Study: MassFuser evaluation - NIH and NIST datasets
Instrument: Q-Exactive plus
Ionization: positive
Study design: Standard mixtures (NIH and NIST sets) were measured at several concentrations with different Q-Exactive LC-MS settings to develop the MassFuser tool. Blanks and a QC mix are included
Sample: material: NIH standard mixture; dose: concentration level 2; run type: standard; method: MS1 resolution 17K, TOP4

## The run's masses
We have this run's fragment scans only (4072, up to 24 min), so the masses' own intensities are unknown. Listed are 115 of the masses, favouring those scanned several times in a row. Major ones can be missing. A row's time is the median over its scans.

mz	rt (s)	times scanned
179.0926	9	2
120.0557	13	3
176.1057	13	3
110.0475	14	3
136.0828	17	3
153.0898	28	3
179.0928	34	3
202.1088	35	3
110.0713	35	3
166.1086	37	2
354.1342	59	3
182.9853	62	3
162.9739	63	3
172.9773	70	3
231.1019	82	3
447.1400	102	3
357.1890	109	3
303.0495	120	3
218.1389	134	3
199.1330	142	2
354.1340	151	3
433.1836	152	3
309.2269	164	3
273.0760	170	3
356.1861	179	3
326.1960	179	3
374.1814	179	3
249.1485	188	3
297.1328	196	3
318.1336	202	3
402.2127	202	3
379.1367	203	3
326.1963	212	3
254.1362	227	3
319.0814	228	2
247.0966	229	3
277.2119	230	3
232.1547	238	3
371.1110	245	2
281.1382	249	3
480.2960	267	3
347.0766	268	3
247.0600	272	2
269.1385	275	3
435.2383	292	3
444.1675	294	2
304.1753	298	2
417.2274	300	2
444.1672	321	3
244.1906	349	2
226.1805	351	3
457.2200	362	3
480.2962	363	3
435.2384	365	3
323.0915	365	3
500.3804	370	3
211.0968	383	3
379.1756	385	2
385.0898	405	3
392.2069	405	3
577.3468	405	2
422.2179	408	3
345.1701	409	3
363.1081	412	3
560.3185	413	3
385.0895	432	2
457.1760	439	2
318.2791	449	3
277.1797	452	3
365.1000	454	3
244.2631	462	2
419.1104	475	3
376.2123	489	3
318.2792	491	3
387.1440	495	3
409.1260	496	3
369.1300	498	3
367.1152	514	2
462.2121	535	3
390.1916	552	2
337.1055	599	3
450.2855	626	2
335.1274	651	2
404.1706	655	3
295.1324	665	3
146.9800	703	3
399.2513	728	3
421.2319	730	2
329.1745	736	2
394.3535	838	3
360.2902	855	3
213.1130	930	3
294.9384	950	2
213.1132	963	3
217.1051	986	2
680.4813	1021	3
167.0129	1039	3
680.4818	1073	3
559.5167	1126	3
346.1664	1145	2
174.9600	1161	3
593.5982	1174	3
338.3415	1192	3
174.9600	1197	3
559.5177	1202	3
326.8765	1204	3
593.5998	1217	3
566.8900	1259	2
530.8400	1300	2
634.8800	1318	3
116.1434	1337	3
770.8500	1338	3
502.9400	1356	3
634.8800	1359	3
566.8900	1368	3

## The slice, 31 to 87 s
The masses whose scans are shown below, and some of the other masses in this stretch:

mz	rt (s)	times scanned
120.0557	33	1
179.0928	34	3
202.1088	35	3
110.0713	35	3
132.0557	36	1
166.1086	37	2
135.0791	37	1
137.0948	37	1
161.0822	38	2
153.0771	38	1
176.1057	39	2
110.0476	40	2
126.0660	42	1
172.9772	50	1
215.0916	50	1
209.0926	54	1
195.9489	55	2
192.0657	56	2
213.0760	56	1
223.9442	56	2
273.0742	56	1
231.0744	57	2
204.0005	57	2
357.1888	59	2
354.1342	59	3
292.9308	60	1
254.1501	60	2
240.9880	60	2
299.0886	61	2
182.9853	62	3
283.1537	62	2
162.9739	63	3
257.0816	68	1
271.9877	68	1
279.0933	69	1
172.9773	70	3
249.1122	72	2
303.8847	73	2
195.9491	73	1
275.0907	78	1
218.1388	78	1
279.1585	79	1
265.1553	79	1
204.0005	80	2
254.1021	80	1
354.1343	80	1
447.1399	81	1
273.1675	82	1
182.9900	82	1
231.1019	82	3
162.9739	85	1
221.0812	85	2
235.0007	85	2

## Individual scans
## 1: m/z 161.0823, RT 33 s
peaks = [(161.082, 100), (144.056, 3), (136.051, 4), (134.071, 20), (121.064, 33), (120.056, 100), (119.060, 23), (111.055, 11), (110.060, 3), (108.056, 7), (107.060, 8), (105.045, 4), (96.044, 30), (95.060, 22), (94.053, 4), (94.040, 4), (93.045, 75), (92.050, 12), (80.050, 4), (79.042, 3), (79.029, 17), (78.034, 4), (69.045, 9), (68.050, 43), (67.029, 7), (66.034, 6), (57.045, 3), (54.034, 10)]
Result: The ion is C8H9N4+. Estimated probability 1.00.
Peaks: m/z 54.034 C3H4N+; m/z 66.034 C4H4N+ loss of C4H5N3; m/z 67.029 C3H3N2+ loss of C5H6N2; m/z 68.050 C4H6N+ loss of C4H3N3; m/z 69.045 C3H5N2+ loss of C5H4N2; m/z 78.034 C5H4N+ loss of C3H5N3; m/z 79.029 C4H3N2+ loss of C4H6N2; m/z 92.050 C6H6N+ loss of C2H3N3; m/z 93.045 C5H5N2+ loss of C3H4N2; m/z 94.040 C4H4N3+ loss of C4H5N; m/z 95.060 C5H7N2+ loss of C3H2N2; m/z 105.045 C6H5N2+ loss of C2H4N2; m/z 107.060 C6H7N2+ loss of C2H2N2; m/z 108.056 C5H6N3+ loss of C3H3N; m/z 119.060 C7H7N2+ loss of CH2N2; m/z 120.056 C6H6N3+ loss of C2H3N; m/z 121.064 C6H7N3+•; m/z 134.071 C7H8N3+ loss of HCN; m/z 161.082 C8H9N4+ precursor

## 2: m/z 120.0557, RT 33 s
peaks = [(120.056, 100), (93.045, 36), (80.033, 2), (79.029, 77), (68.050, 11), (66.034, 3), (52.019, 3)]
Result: The ion is C6H6N3+. Estimated probability 1.00.
Peaks: m/z 79.029 C4H3N2+ loss of C2H3N; m/z 93.045 C5H5N2+ loss of HCN; m/z 120.056 C6H6N3+ precursor

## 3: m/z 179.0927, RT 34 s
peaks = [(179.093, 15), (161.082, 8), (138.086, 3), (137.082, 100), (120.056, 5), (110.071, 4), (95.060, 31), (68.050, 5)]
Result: The ion is C8H11N4O+. Estimated probability 1.00.
Peaks: m/z 68.050 C4H6N+; m/z 95.060 C5H7N2+ loss of C3H4N2O; m/z 120.056 C6H6N3+ loss of C2H5NO; m/z 137.082 C6H9N4+ loss of C2H2O; m/z 161.082 C8H9N4+ loss of H2O; m/z 179.093 C8H11N4O+ precursor

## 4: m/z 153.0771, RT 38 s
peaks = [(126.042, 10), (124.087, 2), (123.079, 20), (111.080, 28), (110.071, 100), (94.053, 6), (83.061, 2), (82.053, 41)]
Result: The ion is C6H9N4O+. Estimated probability 0.99.
Peaks: m/z 110.071 C5H8N3+ loss of HNCO

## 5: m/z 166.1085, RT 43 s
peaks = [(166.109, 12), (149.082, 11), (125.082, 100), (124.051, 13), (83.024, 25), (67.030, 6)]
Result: The ion is C7H12N5+. Estimated probability 1.00.
Peaks: m/z 67.030 C3H3N2+ loss of C4H9N3; m/z 125.082 C5H9N4+ loss of C2H3N; m/z 149.082 C7H9N4+ loss of NH3; m/z 166.109 C7H12N5+ precursor

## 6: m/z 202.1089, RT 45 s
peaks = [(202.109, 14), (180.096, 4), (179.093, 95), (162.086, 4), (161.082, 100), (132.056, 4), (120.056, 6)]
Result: The ion is C10H12N5+. Estimated probability 1.00.
Peaks: m/z 120.056 C6H6N3+ loss of C4H6N2; m/z 161.082 C8H9N4+ loss of C2H3N; m/z 202.109 C10H12N5+ precursor

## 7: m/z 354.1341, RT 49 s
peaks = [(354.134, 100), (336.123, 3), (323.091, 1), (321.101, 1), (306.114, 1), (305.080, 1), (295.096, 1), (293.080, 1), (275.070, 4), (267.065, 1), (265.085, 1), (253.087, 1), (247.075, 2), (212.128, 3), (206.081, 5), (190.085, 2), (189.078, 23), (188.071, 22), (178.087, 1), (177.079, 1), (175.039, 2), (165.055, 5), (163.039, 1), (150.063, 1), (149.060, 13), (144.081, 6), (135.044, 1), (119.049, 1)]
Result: C20H19NO5, seen as [M+H]+. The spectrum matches Protopine, CN1CCc2cc3c(cc2C(=O)Cc2ccc4c(c2C1)OCO4)OCO3 (MSI level 2). Ambiguous: 3-methyl-8,10,20,22-tetraoxa-3-azapentacyclo[15.7.0.0,.0,.0,]tetracosa-1(17),5,7(11),12,18,23-hexaen-14-one (CN1Cc2cc3c(cc2CCC(=O)c2cc4c(cc2C1)OCO4)OCO3) fits too.
Peaks: m/z 135.044 C8H7O2+; m/z 144.081 C10H10N+; m/z 149.060 C9H9O2+; m/z 165.055 C9H9O3+; m/z 175.039 C10H7O3+; m/z 178.087 C10H12NO2+; m/z 188.071 C11H10NO2+; m/z 189.078 C11H11NO2+•; m/z 206.081 C11H12NO3+; m/z 247.075 C17H11O2+; m/z 253.087 C16H13O3+; m/z 265.085 C17H13O3+ loss of C3H7NO2; m/z 267.065 C16H11O4+ loss of C4H9NO; m/z 275.070 C18H11O3+; m/z 293.080 C18H13O4+ loss of C2H7NO; m/z 295.096 C18H15O4+ loss of C2H5NO; m/z 305.080 C19H13O4+; m/z 306.114 C19H16NO3+ loss of CH4O2; m/z 323.091 C19H15O5+ loss of CH5N; m/z 336.123 C20H18NO4+ loss of H2O; m/z 354.134 C20H20NO5+ precursor

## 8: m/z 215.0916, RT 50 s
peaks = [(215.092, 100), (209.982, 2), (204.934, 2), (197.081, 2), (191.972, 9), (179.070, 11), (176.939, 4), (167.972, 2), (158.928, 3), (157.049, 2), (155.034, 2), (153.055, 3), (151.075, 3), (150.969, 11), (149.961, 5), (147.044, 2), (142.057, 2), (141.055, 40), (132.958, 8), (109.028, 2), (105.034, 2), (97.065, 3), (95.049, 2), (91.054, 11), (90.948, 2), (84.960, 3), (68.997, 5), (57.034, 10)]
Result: C10H14O5, [M+H]+: annularin C or an isomer (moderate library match). CCC(O)c1oc(=O)cc(OC)c1CO.
Peaks: m/z 57.034 C3H5O+; m/z 68.997 C3HO2+; m/z 91.054 C7H7+; m/z 95.049 C6H7O+; m/z 97.065 C6H9O+; m/z 109.028 C6H5O2+; m/z 141.055 C7H9O3+ loss of C3H6O2; m/z 147.044 C9H7O2+; m/z 151.075 C9H11O2+ loss of CH2O2 + H2O; m/z 153.055 C8H9O3+ loss of C2H6O2; m/z 155.034 C7H7O4+ loss of C3H8O; m/z 157.049 C7H9O4+ loss of C3H6O; m/z 179.070 C10H11O3+ loss of 2 H2O; m/z 197.081 C10H13O4+ loss of H2O; m/z 215.092 C10H15O5+ precursor

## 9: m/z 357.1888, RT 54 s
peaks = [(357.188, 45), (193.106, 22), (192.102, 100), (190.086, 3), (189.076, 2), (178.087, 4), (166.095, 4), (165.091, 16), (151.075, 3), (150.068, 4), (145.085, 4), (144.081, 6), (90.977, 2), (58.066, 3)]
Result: Fragments with one fitting formula: 144.081 C10H10N+.

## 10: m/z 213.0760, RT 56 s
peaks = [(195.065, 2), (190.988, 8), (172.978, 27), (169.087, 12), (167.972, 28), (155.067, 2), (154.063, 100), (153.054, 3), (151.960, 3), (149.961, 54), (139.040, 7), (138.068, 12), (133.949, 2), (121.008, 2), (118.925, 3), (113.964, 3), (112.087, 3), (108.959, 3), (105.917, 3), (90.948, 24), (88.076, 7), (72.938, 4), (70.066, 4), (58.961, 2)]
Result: Best ion formula, uncertain: C10H13O5+. The call may need more than this one scan. Some main peaks are unassigned, so the spectrum may be mixed.

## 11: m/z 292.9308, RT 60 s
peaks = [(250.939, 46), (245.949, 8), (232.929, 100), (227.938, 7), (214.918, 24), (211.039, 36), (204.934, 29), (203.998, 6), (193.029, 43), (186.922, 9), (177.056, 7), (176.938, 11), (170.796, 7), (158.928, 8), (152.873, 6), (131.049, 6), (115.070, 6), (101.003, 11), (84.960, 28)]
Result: Likely inorganic or metal-containing ion. Estimated probability 0.80.

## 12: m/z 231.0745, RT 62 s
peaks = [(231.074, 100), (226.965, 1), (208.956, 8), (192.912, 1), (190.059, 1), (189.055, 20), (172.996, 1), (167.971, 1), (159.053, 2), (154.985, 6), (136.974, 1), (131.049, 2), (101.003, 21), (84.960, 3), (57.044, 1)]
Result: The ion is C10H12N2NaO3+. This ion alone may not settle the call.

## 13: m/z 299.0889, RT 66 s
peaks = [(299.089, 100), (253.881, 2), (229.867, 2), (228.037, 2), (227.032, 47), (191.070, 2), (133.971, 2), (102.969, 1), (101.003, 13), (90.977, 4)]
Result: Best ion formula, uncertain: C15H16NaO5+. This ion alone may not settle the call. Estimated probability 0.77.
Peaks: m/z 227.032 C11H8NaO4+ loss of C4H8O; m/z 299.089 C15H16NaO5+ precursor

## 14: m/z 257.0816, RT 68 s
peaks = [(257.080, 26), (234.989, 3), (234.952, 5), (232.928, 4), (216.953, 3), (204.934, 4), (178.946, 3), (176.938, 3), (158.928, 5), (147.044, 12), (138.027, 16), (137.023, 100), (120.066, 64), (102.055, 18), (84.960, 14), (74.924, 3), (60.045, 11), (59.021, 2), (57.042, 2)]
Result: Fragments with one fitting formula: 120.066 C4H10NO3+, 102.055 C4H8NO2+, 60.045 C2H6NO+.

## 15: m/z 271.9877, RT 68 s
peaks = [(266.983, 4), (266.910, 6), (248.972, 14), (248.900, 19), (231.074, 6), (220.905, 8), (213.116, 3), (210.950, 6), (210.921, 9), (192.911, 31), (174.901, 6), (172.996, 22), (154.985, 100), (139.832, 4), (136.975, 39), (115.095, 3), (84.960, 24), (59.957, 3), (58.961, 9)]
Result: Likely inorganic or metal-containing ion. Estimated probability 0.80.

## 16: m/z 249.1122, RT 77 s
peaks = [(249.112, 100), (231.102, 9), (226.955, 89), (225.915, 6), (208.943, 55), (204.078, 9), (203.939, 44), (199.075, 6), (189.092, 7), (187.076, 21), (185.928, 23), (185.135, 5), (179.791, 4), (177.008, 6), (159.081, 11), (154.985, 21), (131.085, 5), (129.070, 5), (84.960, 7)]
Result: The ion is C14H17O4+. This scan alone may not settle the call. Some main peaks are unassigned, so the spectrum may be mixed.

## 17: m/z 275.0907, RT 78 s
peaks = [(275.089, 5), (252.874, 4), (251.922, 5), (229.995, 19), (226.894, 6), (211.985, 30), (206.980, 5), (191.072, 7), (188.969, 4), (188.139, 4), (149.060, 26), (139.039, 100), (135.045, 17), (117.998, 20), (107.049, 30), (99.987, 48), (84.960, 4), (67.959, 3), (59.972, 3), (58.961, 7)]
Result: Tentatively Afzelechin, Oc1ccc(C2Oc3cc(O)cc(O)c3CC2O)cc1 (C15H14O5, [M+H]+). Estimated probability 0.60.
Chance of each structure for C15H14O5 [M+H]+: Afzelechin, Oc1ccc(C2Oc3cc(O)cc(O)c3CC2O)cc1 (60%); none of these (40%)
Peaks: m/z 107.049 C7H7O+; m/z 135.045 C8H7O2+; m/z 139.039 C7H7O3+; m/z 149.060 C9H9O2+; m/z 275.089 C15H15O5+ precursor

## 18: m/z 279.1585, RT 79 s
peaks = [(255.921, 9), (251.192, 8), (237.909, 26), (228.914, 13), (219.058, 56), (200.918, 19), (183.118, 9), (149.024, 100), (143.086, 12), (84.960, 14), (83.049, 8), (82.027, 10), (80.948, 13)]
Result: Tentatively Dibutyl phthalate, CCCCOC(=O)c1ccccc1C(=O)OCCCC or a related isomer (C16H22O4, [M+H]+).

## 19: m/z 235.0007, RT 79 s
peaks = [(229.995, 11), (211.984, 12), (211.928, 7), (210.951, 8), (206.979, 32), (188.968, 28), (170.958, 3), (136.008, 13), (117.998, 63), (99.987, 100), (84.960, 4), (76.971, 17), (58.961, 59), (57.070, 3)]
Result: Likely inorganic or metal-containing ion. Estimated probability 0.80.

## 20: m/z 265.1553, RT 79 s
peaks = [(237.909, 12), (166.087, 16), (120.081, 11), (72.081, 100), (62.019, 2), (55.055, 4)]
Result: [M+H]+ of C14H20N2O3; probably Valylphenylalanine, CC(C)C(N)C(=O)NC(Cc1ccccc1)C(=O)O or a near isomer. Estimated probability 0.76.
Peaks: m/z 72.081 C4H10N+; m/z 120.081 C8H10N+; m/z 166.087 C9H12NO2+ loss of C5H9NO

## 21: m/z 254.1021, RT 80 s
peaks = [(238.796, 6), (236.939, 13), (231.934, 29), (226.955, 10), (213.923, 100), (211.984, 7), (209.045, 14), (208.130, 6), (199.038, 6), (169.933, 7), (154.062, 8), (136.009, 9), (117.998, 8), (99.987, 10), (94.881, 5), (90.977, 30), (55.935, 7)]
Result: Best ion formula, uncertain: C12H16NO5+. This ion alone may not settle the call. Some main peaks are unassigned, so the spectrum may be mixed.

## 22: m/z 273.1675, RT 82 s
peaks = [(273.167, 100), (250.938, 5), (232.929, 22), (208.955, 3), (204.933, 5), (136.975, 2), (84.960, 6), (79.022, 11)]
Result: Likely inorganic or metal-containing ion. This scan alone may not settle the call. Estimated probability 0.78.

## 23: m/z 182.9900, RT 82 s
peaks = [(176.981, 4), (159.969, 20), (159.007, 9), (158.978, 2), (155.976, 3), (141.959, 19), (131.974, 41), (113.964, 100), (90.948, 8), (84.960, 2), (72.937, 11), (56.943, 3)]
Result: Likely inorganic or metal-containing ion. Estimated probability 0.80.

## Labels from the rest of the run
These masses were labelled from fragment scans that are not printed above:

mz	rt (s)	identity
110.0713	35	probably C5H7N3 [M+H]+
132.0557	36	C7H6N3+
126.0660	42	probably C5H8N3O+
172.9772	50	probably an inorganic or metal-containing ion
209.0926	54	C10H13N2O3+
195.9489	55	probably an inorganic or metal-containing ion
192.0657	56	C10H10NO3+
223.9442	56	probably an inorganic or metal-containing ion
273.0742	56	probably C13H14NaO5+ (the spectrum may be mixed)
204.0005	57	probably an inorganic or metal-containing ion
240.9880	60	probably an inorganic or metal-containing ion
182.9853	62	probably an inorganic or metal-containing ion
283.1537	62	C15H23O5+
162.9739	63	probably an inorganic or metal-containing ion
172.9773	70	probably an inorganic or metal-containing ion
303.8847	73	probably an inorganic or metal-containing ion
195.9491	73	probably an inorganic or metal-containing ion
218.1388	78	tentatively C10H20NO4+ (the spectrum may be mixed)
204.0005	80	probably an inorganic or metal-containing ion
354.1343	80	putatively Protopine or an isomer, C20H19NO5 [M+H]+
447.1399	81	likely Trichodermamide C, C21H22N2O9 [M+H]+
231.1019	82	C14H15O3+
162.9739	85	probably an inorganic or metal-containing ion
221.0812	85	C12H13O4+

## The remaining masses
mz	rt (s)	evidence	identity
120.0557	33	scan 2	C6H6N3+
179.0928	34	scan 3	C8H11N4O+
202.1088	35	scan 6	C10H12N5+
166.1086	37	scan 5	C7H12N5+
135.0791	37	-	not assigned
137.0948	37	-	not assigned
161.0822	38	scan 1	C8H9N4+
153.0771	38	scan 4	C6H9N4O+
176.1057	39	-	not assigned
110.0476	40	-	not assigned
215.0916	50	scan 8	tentatively annularin C or an isomer, C10H14O5 [M+H]+
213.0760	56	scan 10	tentatively C10H13O5+ (the spectrum may be mixed)
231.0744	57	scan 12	probably C10H12N2NaO3+
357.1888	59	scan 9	not assigned
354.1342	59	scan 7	putatively Protopine or an isomer, C20H19NO5 [M+H]+
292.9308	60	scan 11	probably an inorganic or metal-containing ion
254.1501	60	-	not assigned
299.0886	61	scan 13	tentatively C15H16NaO5+
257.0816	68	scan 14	not assigned
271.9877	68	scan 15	probably an inorganic or metal-containing ion
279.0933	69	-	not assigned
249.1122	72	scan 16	probably C14H17O4+ (the spectrum may be mixed)
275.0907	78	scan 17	tentatively Afzelechin, C15H14O5 [M+H]+
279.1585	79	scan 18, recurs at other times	tentatively Dibutyl phthalate or an isomer, C16H22O4 [M+H]+, usually a lab contaminant (perhaps background, or a peak's tail)
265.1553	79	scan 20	likely Valylphenylalanine or an isomer, C14H20N2O3 [M+H]+
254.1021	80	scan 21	tentatively C12H16NO5+ (the spectrum may be mixed)
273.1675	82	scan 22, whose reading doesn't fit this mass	not assigned
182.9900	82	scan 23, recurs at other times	probably an inorganic or metal-containing ion (perhaps background, or a peak's tail)
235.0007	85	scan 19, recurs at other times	probably an inorganic or metal-containing ion (perhaps background, or a peak's tail)